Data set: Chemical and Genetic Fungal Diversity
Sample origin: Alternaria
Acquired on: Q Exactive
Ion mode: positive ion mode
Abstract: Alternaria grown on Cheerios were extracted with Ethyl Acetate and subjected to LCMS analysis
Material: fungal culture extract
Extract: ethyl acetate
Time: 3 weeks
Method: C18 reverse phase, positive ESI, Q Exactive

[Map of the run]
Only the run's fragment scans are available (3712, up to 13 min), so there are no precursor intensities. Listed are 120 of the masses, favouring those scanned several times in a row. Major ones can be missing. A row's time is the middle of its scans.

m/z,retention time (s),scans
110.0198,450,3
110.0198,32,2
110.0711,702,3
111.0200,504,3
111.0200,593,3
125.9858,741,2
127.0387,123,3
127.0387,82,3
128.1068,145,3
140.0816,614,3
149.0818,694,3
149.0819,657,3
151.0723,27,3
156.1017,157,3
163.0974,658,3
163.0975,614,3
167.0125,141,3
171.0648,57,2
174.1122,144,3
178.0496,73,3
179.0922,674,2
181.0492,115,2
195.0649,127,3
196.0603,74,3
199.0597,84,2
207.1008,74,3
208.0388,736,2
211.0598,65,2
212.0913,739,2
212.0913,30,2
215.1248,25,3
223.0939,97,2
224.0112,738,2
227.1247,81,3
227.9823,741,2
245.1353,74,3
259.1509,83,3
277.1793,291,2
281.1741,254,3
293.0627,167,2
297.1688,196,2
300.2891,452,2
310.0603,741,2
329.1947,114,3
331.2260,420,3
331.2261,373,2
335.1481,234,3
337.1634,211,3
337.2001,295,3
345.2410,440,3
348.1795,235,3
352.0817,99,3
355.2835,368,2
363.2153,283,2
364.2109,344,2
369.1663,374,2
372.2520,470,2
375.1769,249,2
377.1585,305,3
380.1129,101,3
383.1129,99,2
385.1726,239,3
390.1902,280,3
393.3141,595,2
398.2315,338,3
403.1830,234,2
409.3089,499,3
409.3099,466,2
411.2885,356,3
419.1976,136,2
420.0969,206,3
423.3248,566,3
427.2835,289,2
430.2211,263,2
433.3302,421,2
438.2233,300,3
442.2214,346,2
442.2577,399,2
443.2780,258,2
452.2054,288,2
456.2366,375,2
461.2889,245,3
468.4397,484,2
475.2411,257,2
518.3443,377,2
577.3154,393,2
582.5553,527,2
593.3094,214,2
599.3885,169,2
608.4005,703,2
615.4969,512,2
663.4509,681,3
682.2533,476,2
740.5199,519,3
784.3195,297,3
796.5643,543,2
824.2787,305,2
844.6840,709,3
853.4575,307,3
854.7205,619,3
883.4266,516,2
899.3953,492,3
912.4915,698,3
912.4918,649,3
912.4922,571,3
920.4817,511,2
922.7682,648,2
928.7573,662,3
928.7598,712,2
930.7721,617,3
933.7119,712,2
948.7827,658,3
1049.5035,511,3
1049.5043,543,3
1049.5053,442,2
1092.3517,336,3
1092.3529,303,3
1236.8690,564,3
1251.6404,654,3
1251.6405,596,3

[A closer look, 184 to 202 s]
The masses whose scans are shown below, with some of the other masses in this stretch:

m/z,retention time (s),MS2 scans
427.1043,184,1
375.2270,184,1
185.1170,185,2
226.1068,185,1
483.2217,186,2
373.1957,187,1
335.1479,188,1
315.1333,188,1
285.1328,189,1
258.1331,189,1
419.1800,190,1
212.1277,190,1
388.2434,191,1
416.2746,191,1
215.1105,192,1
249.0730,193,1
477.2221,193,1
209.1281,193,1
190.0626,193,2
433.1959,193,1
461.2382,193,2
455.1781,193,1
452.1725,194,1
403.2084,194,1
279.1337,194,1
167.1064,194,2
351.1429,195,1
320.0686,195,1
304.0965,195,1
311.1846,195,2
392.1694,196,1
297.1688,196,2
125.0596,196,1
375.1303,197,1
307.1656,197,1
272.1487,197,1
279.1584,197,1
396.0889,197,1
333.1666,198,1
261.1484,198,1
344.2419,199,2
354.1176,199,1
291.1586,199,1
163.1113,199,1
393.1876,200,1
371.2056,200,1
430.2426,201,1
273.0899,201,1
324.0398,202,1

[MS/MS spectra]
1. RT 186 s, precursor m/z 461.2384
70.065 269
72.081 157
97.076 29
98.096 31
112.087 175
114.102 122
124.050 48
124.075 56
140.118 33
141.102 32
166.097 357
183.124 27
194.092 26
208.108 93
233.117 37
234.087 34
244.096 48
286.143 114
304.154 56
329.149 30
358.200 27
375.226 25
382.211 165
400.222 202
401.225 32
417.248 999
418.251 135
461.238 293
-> Likely formula C23H32N4O6 ([M+H]+, ion C23H33N4O6+). Confidence 0.82.
Peak formulas, by exact mass: 461.238 precursor; 417.248 C22H33N4O4+ (loss of CO2); 400.222 C22H30N3O4+ (loss of CH3NO2); 382.211 C22H28N3O3+ (loss of CH5NO3); 304.154 C17H22NO4+; 286.143 C17H20NO3+; 244.096 C14H14NO3+; 208.108 C10H14N3O2+; 166.097 C8H12N3O+; 124.075 C7H10NO+; 124.050 C5H6N3O+; 114.102 C5H12N3+; 112.087 C5H10N3+; 72.081 C4H10N+; 70.065 C4H8N+

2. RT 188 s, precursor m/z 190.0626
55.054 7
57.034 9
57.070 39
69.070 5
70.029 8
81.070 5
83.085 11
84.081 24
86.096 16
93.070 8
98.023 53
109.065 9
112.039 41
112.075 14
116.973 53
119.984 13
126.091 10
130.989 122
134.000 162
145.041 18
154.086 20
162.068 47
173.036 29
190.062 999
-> Likely formula C8H12ClNO2 ([M+H]+, ion C8H13ClNO2+). Confidence 0.77.
Peak formulas, by exact mass: 190.062 precursor; 173.036 C8H10ClO2+ (loss of NH3); 162.068 C7H13ClNO+ (loss of CO); 154.086 C8H12NO2+ (loss of HCl); 145.041 C7H10ClO+ (loss of CH3NO); 134.000 C4H5ClNO2+ (loss of C4H8); 130.989 C5H4ClO2+ (loss of C3H9N); 126.091 C7H12NO+ (loss of CHClO); 119.984 C3H3ClNO2+ (loss of C5H10); 116.973 C4H2ClO2+ (loss of C4H11N); 112.075 C6H10NO+ (loss of C2H3ClO); 112.039 C5H6NO2+ (loss of C3H7Cl); 109.065 C7H9O+ (loss of CH4ClNO); 98.023 C4H4NO2+ (loss of C4H9Cl); 93.070 C7H9+ (loss of CH4ClNO2); 86.096 C5H12N+; 84.081 C5H10N+; 83.085 C6H11+; 70.029 C3H4NO+; 57.070 C4H9+; 57.034 C3H5O+; 55.054 C4H7+

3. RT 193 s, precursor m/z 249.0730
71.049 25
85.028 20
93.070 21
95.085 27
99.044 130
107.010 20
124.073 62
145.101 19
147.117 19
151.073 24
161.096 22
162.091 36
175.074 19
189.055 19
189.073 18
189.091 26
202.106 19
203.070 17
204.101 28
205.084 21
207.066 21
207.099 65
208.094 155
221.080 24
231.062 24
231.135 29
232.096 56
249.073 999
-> Ion formula C11H14NaO5+; adduct and structure open. A better scan would help confirm this.

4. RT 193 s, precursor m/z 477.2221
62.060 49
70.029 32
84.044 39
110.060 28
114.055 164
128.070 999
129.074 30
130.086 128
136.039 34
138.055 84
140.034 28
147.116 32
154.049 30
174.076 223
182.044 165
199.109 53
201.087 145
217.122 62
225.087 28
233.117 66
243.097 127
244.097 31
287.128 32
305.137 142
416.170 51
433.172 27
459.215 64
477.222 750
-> Ion formula probably C24H33N2O8+. Confidence 0.65.
Peak formulas, by exact mass: 477.222 precursor; 416.170 C22H26NO7+ (loss of C2H7NO); 305.137 C17H21O5+; 243.097 C10H15N2O5+; 233.117 C14H17O3+; 217.122 C14H17O2+; 201.087 C8H13N2O4+; 182.044 C8H8NO4+; 174.076 C7H12NO4+; 138.055 C7H8NO2+; 130.086 C6H12NO2+; 128.070 C6H10NO2+; 114.055 C5H8NO2+; 62.060 C2H8NO+

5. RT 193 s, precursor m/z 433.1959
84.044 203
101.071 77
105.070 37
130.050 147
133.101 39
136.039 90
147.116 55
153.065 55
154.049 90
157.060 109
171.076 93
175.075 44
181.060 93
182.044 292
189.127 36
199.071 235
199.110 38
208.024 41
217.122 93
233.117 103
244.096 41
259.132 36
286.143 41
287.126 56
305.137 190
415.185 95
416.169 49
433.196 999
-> Likely formula C22H28N2O7 ([M+H]+, ion C22H29N2O7+). Confidence 0.78.
Peak formulas, by exact mass: 433.196 precursor; 416.169 C22H26NO7+ (loss of NH3); 415.185 C22H27N2O6+ (loss of H2O); 305.137 C17H21O5+; 287.126 C17H19O4+; 286.143 C17H20NO3+; 259.132 C16H19O3+; 244.096 C14H14NO3+; 233.117 C14H17O3+; 217.122 C14H17O2+; 208.024 C9H6NO5+; 199.110 C14H15O+; 199.071 C8H11N2O4+; 189.127 C13H17O+; 182.044 C8H8NO4+; 181.060 C8H9N2O3+; 175.075 C11H11O2+; 171.076 C7H11N2O3+; 157.060 C6H9N2O3+; 154.049 C7H8NO3+; 153.065 C7H9N2O2+; 147.116 C11H15+; 136.039 C7H6NO2+; 133.101 C10H13+; 130.050 C5H8NO3+; 105.070 C8H9+; 101.071 C4H9N2O+; 84.044 C4H6NO+

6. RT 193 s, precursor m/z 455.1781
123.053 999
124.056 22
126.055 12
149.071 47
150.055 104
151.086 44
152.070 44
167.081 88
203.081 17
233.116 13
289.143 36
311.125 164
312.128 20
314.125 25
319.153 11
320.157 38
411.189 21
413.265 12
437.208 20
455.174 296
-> Elutes with scan 5, and together they fit one molecule, C22H28N2O7, as [M+H]+ there and [M+Na]+ here. The ion is then C22H28N2NaO7+.
Peak formulas, by exact mass: 455.174 precursor; 311.125 C17H20NaO4+; 167.081 C8H11N2O2+; 152.070 C8H10NO2+; 151.086 C8H11N2O+; 150.055 C8H8NO2+; 149.071 C8H9N2O+; 123.053 C4H8N2NaO+

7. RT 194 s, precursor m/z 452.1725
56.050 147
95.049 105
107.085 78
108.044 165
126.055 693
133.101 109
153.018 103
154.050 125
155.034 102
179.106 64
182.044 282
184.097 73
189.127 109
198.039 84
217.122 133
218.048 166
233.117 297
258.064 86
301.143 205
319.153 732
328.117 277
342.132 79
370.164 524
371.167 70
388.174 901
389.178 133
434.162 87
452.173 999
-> Formula candidates: C22H30NO7S+, score 0.88. If right, neutral C22H29NO7S, [M+H]+. Assuming C22H30NO7S+: fragments: 434.162 C22H28NO6S+, 388.174 C21H26NO6+, 370.164 C21H24NO5+, 342.132 C19H20NO5+, 328.117 C18H18NO5+, 319.153 C18H23O5+, 301.143 C18H21O4+, 258.064 C7H16NO7S+, 233.117 C14H17O3+, 218.048 C8H12NO4S+, 217.122 C14H17O2+, 198.039 C8H8NO5+, 189.127 C13H17O+, 184.097 C9H14NO3+, 182.044 C8H8NO4+, 179.106 C11H15O2+, 155.034 C7H7O4+, 154.050 C7H8NO3+, 153.018 C7H5O4+, 133.101 C10H13+, 126.055 C6H8NO2+, 108.044 C6H6NO+, 107.085 C8H11+, 95.049 C6H7O+, 56.050 C3H6N+.

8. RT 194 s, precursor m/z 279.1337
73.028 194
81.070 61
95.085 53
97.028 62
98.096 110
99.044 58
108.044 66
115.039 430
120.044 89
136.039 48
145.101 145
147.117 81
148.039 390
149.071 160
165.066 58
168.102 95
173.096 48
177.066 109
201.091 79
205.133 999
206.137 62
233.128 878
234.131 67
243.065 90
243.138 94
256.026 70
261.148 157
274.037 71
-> Ion formula probably C14H19N2O4+. Confidence 0.69.
Peak formulas, by exact mass: 233.128 C13H17N2O2+ (loss of CH2O2); 205.133 C12H17N2O+ (loss of C2H2O3); 201.091 C13H13O2+ (loss of CH6N2O2); 177.066 C9H9N2O2+; 173.096 C12H13O+; 168.102 C9H14NO2+; 165.066 C8H9N2O2+; 149.071 C8H9N2O+; 148.039 C8H6NO2+; 147.117 C11H15+; 145.101 C11H13+; 136.039 C7H6NO2+; 120.044 C7H6NO+; 115.039 C5H7O3+; 108.044 C6H6NO+; 99.044 C5H7O2+; 98.096 C6H12N+; 97.028 C5H5O2+; 95.085 C7H11+; 81.070 C6H9+; 73.028 C3H5O2+

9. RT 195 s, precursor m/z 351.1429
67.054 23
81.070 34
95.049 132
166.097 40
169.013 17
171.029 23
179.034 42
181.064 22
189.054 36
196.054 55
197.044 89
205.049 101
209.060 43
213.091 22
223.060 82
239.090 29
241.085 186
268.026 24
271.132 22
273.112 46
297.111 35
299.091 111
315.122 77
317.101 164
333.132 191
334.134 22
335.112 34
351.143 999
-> Likely formula C18H22O7 ([M+H]+, ion C18H23O7+). Confidence 0.88.
Peak formulas, by exact mass: 351.143 precursor; 335.112 C17H19O7+ (loss of CH4); 333.132 C18H21O6+ (loss of H2O); 317.101 C17H17O6+; 315.122 C18H19O5+ (loss of 2 H2O); 299.091 C17H15O5+; 297.111 C18H17O4+ (loss of 3 H2O); 273.112 C16H17O4+ (loss of C2H6O3); 271.132 C17H19O3+ (loss of CH4O4); 241.085 C15H13O3+; 223.060 C11H11O5+; 213.091 C14H13O2+; 205.049 C11H9O4+; 197.044 C9H9O5+; 189.054 C11H9O3+; 181.064 C13H9O+; 179.034 C9H7O4+; 171.029 C7H7O5+; 169.013 C7H5O5+; 95.049 C6H7O+; 81.070 C6H9+; 67.054 C5H7+

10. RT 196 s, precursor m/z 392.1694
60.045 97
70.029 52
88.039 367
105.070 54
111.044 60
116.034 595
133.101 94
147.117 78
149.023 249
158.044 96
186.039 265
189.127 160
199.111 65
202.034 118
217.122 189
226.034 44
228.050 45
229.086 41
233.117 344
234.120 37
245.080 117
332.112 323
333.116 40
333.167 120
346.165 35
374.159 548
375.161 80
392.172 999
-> Likely formula C20H25NO7 ([M+H]+, ion C20H26NO7+). Confidence 0.94.
Peak formulas, by exact mass: 392.172 precursor; 374.159 C20H24NO6+ (loss of H2O); 346.165 C19H24NO5+ (loss of CH2O2); 332.112 C17H18NO6+ (loss of C3H8O); 245.080 C14H13O4+; 233.117 C14H17O3+; 229.086 C14H13O3+; 228.050 C9H10NO6+; 226.034 C9H8NO6+; 217.122 C14H17O2+; 202.034 C7H8NO6+; 199.111 C14H15O+; 189.127 C13H17O+; 186.039 C7H8NO5+; 158.044 C6H8NO4+; 149.023 C8H5O3+; 147.117 C11H15+; 133.101 C10H13+; 116.034 C4H6NO3+; 111.044 C6H7O2+; 105.070 C8H9+; 88.039 C3H6NO2+; 70.029 C3H4NO+; 60.045 C2H6NO+

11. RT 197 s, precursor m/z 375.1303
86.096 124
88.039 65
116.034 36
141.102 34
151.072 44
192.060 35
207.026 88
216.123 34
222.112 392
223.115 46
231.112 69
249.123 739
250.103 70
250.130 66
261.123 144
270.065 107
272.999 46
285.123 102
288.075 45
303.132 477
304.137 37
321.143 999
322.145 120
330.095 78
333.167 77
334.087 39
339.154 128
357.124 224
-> Mass differences fit HCl to 339.154. Low-mass fragments fit 88.039 C3H6NO2+, 86.096 C5H12N+.

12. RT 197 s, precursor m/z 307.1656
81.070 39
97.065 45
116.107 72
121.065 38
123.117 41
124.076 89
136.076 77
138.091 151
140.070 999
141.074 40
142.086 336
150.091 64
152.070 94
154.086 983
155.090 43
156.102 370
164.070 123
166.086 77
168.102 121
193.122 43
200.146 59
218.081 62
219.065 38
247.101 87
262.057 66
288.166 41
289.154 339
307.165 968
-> Possibly a dimer of the ion at 154.086. Formula candidates: C16H23N2O4+, score 0.62. If right, neutral C16H22N2O4, [M+H]+. Assuming C16H23N2O4+: fragment formulas: 289.154 C16H21N2O3+, 218.081 C12H12NO3+, 193.122 C12H17O2+, 168.102 C9H14NO2+, 166.086 C9H12NO2+, 164.070 C9H10NO2+, 156.102 C8H14NO2+, 154.086 C8H12NO2+, 152.070 C8H10NO2+, 150.091 C9H12NO+, 142.086 C7H12NO2+, 140.070 C7H10NO2+, 138.091 C8H12NO+, 136.076 C8H10NO+, 124.076 C7H10NO+, 123.117 C9H15+, 116.107 C6H14NO+, 97.065 C6H9O+.

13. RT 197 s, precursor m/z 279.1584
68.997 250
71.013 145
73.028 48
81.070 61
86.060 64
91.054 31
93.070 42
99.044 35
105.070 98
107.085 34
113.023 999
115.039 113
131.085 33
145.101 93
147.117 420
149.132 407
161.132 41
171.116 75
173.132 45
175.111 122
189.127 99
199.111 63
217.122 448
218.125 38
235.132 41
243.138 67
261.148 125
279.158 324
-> Ion formula C16H23O4+; adduct and structure open. Confidence 1.00.
Peak formulas, by exact mass: 279.158 precursor; 261.148 C16H21O3+ (loss of H2O); 243.138 C16H19O2+ (loss of 2 H2O); 235.132 C14H19O3+ (loss of C2H4O); 217.122 C14H17O2+ (loss of C2H6O2); 199.111 C14H15O+; 189.127 C13H17O+ (loss of C3H6O3); 175.111 C12H15O+; 173.132 C13H17+; 171.116 C13H15+; 161.132 C12H17+; 149.132 C11H17+; 147.117 C11H15+; 145.101 C11H13+; 115.039 C5H7O3+; 113.023 C5H5O3+; 105.070 C8H9+; 93.070 C7H9+; 81.070 C6H9+; 73.028 C3H5O2+; 71.013 C3H3O2+; 68.997 C3HO2+

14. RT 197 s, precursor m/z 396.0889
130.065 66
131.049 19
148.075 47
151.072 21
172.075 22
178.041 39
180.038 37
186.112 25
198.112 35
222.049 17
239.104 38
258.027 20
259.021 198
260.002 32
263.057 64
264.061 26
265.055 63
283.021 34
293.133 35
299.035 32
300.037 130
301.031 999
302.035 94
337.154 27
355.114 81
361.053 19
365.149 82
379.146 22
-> Low-mass fragments fit 130.065 C9H8N+. Formula candidates: C13H22N3O7S2+, score 0.10.

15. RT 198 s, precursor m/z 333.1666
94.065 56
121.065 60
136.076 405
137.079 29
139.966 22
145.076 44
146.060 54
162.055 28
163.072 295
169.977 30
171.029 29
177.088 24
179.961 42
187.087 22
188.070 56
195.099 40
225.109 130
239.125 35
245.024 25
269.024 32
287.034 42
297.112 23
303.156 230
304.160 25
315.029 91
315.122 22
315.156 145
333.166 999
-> Ion formula C17H26NaO5+; adduct and structure open. This ion alone may not settle the call. Confidence 0.95.
Peak formulas, by exact mass: 333.166 precursor; 315.156 C17H24NaO4+ (loss of H2O); 303.156 C16H24NaO4+ (loss of CH2O); 239.125 C11H20NaO4+ (loss of C6H6O); 225.109 C10H18NaO4+; 195.099 C9H16NaO3+; 177.088 C9H14NaO2+; 171.029 C7H7O5+; 163.072 C8H12NaO2+; 121.065 C8H9O+

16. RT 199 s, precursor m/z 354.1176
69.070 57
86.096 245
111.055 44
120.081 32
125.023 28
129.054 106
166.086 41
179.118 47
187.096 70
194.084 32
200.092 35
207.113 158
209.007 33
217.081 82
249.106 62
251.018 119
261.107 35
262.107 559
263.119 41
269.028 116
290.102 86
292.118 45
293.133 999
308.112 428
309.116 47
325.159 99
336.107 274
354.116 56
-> Likely formula C16H19NO8 ([M+H]+, ion C16H20NO8+). A better scan would help confirm this. Confidence 0.73.
Peak formulas, by exact mass: 354.116 precursor; 336.107 C16H18NO7+ (loss of H2O); 308.112 C15H18NO6+ (loss of CH2O2); 292.118 C15H18NO5+ (loss of CH2O3); 290.102 C15H16NO5+ (loss of CH2O2 + H2O); 269.028 C11H9O8+ (loss of C5H11N); 262.107 C14H16NO4+ (loss of C2H4O4); 251.018 C11H7O7+; 187.096 C9H15O4+; 166.086 C9H12NO2+; 129.054 C6H9O3+; 86.096 C5H12N+; 69.070 C5H9+

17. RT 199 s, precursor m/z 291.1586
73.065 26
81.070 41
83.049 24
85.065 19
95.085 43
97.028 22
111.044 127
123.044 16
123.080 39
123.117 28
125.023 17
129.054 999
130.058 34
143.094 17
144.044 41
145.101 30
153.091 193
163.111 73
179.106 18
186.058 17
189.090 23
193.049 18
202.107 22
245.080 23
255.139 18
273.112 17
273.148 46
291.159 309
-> Ion formula C17H23O4+; adduct and structure open. Confidence 1.00.
Peak formulas, by exact mass: 291.159 precursor; 273.148 C17H21O3+ (loss of H2O); 163.111 C11H15O+; 153.091 C9H13O2+; 129.054 C6H9O3+; 111.044 C6H7O2+; 95.085 C7H11+; 81.070 C6H9+

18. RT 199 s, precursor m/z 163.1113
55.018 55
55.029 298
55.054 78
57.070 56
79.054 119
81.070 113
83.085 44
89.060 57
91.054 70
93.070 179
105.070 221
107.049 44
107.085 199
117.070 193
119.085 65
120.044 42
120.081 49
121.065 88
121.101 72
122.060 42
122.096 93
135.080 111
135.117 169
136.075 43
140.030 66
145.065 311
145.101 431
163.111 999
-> Mass differences fit H2O to 145.101, CO to 135.117, C2H4 to 135.080, C2H6O to 117.070. Low-mass fragments fit 145.101 C11H13+, 135.117 C10H15+, 135.080 C9H11O+, 122.096 C8H12N+, 121.101 C9H13+, 121.065 C8H9O+, 120.081 C8H10N+, 119.085 C9H11+, 117.070 C9H9+, 107.085 C8H11+, 107.049 C7H7O+, 105.070 C8H9+, 93.070 C7H9+, 91.054 C7H7+, 83.085 C6H11+, 81.070 C6H9+, 79.054 C6H7+, 57.070 C4H9+, 55.054 C4H7+, 55.018 C3H3O+. Often a marker: 91.054 (benzyl or tropylium); isomers are possible.

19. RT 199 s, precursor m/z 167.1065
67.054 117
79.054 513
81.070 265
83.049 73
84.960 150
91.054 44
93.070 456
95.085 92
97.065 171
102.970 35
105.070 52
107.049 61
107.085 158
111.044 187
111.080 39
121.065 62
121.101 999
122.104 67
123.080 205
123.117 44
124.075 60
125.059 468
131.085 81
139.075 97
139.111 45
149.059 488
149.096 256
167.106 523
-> Likely formula C10H14O2 ([M+H]+, ion C10H15O2+). Confidence 0.78.
Peak formulas, by exact mass: 167.106 precursor; 149.096 C10H13O+ (loss of H2O); 139.111 C9H15O+ (loss of CO); 139.075 C8H11O2+ (loss of C2H4); 131.085 C10H11+ (loss of 2 H2O); 125.059 C7H9O2+ (loss of C3H6); 123.117 C9H15+ (loss of CO2); 123.080 C8H11O+ (loss of C2H4O); 121.101 C9H13+ (loss of CH2O2); 121.065 C8H9O+ (loss of C2H6O); 111.044 C6H7O2+ (loss of C4H8); 107.085 C8H11+ (loss of C2H4O2); 107.049 C7H7O+ (loss of C3H8O); 105.070 C8H9+ (loss of C2H6O2); 97.065 C6H9O+ (loss of C4H6O); 95.085 C7H11+ (loss of C3H4O2); 93.070 C7H9+ (loss of C3H6O2); 91.054 C7H7+ (loss of C3H8O2); 83.049 C5H7O+ (loss of C5H8O); 81.070 C6H9+ (loss of C4H6O2); 79.054 C6H7+ (loss of C4H8O2); 67.054 C5H7+

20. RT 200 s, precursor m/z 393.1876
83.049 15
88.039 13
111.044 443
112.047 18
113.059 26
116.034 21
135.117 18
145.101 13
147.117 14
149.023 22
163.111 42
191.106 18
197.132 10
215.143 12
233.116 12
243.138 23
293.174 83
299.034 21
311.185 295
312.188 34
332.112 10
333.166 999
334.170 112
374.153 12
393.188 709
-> Likely formula C19H30O7 ([M+Na]+, ion C19H30NaO7+). Confidence 0.98.
Peak formulas, by exact mass: 393.188 precursor; 333.166 C17H26NaO5+ (loss of C2H4O2); 311.185 C17H27O5+ (loss of C2H3NaO2); 293.174 C17H25O4+; 163.111 C11H15O+; 111.044 C6H7O2+

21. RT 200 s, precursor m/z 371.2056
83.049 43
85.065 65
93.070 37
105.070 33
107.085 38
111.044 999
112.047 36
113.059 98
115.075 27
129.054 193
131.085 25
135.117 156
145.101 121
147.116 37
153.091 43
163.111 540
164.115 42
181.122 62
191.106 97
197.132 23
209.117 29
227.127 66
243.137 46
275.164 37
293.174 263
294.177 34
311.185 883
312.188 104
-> Elutes with scan 20, and the two masses fit one molecule, C19H30O7, as [M+Na]+ there and [M+H]+ here. The ion is then C19H31O7+.
Peak formulas, by exact mass: 311.185 C17H27O5+ (loss of C2H4O2); 293.174 C17H25O4+ (loss of C2H6O3); 243.137 C16H19O2+; 227.127 C12H19O4+; 191.106 C12H15O2+; 181.122 C11H17O2+; 163.111 C11H15O+; 153.091 C9H13O2+; 145.101 C11H13+; 135.117 C10H15+; 129.054 C6H9O3+; 113.059 C6H9O2+; 111.044 C6H7O2+; 85.065 C5H9O+; 83.049 C5H7O+

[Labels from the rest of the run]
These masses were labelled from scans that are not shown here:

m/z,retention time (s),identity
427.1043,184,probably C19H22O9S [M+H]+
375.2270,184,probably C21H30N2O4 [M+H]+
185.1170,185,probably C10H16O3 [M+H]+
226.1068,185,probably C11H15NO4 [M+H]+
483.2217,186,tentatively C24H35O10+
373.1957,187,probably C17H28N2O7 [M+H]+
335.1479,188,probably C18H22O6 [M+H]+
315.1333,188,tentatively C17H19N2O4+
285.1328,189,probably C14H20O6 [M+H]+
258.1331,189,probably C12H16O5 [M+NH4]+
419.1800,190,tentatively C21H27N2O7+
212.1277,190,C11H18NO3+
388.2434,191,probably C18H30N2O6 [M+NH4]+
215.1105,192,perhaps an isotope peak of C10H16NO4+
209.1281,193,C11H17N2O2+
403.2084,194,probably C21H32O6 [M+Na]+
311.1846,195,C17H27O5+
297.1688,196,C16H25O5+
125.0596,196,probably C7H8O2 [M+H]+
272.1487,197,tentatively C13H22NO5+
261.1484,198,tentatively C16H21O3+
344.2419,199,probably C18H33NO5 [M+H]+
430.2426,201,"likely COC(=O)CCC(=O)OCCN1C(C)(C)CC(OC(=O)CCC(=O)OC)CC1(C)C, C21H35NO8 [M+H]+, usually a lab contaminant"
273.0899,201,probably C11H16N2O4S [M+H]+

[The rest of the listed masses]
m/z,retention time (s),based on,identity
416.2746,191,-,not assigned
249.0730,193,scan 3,probably C11H14NaO5+
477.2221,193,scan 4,tentatively C24H33N2O8+
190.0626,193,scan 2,probably C8H12ClNO2 [M+H]+
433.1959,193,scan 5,probably C22H28N2O7 [M+H]+
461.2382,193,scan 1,probably C23H32N4O6 [M+H]+
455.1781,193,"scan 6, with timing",probably [M+Na]+ of the molecule that gives 433.1959 (C22H28N2O7)
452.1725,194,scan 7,not assigned
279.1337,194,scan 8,tentatively C14H19N2O4+
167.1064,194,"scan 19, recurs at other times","probably C10H14O2 [M+H]+ (perhaps background, or a peak's tail)"
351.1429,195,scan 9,probably C18H22O7 [M+H]+
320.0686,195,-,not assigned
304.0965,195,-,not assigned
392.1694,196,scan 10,probably C20H25NO7 [M+H]+
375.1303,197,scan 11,not assigned
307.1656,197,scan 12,not assigned
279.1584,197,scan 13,C16H23O4+
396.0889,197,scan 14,not assigned
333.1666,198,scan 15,probably C17H26NaO5+
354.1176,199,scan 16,probably C16H19NO8 [M+H]+
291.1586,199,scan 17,C17H23O4+
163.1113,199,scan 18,not assigned
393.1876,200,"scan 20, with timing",probably [M+Na]+ of the molecule that gives 371.2056 (C19H30O7)
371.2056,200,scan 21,probably C19H30O7 [M+H]+
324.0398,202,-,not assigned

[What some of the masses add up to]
- At 193 s, 2 masses probably come from one molecule, C22H28N2O7: 433.1959 [M+H]+ and 455.1781 [M+Na]+.
- At 200 s, 2 masses probably come from one molecule, C19H30O7: 371.2056 [M+H]+ and 393.1876 [M+Na]+.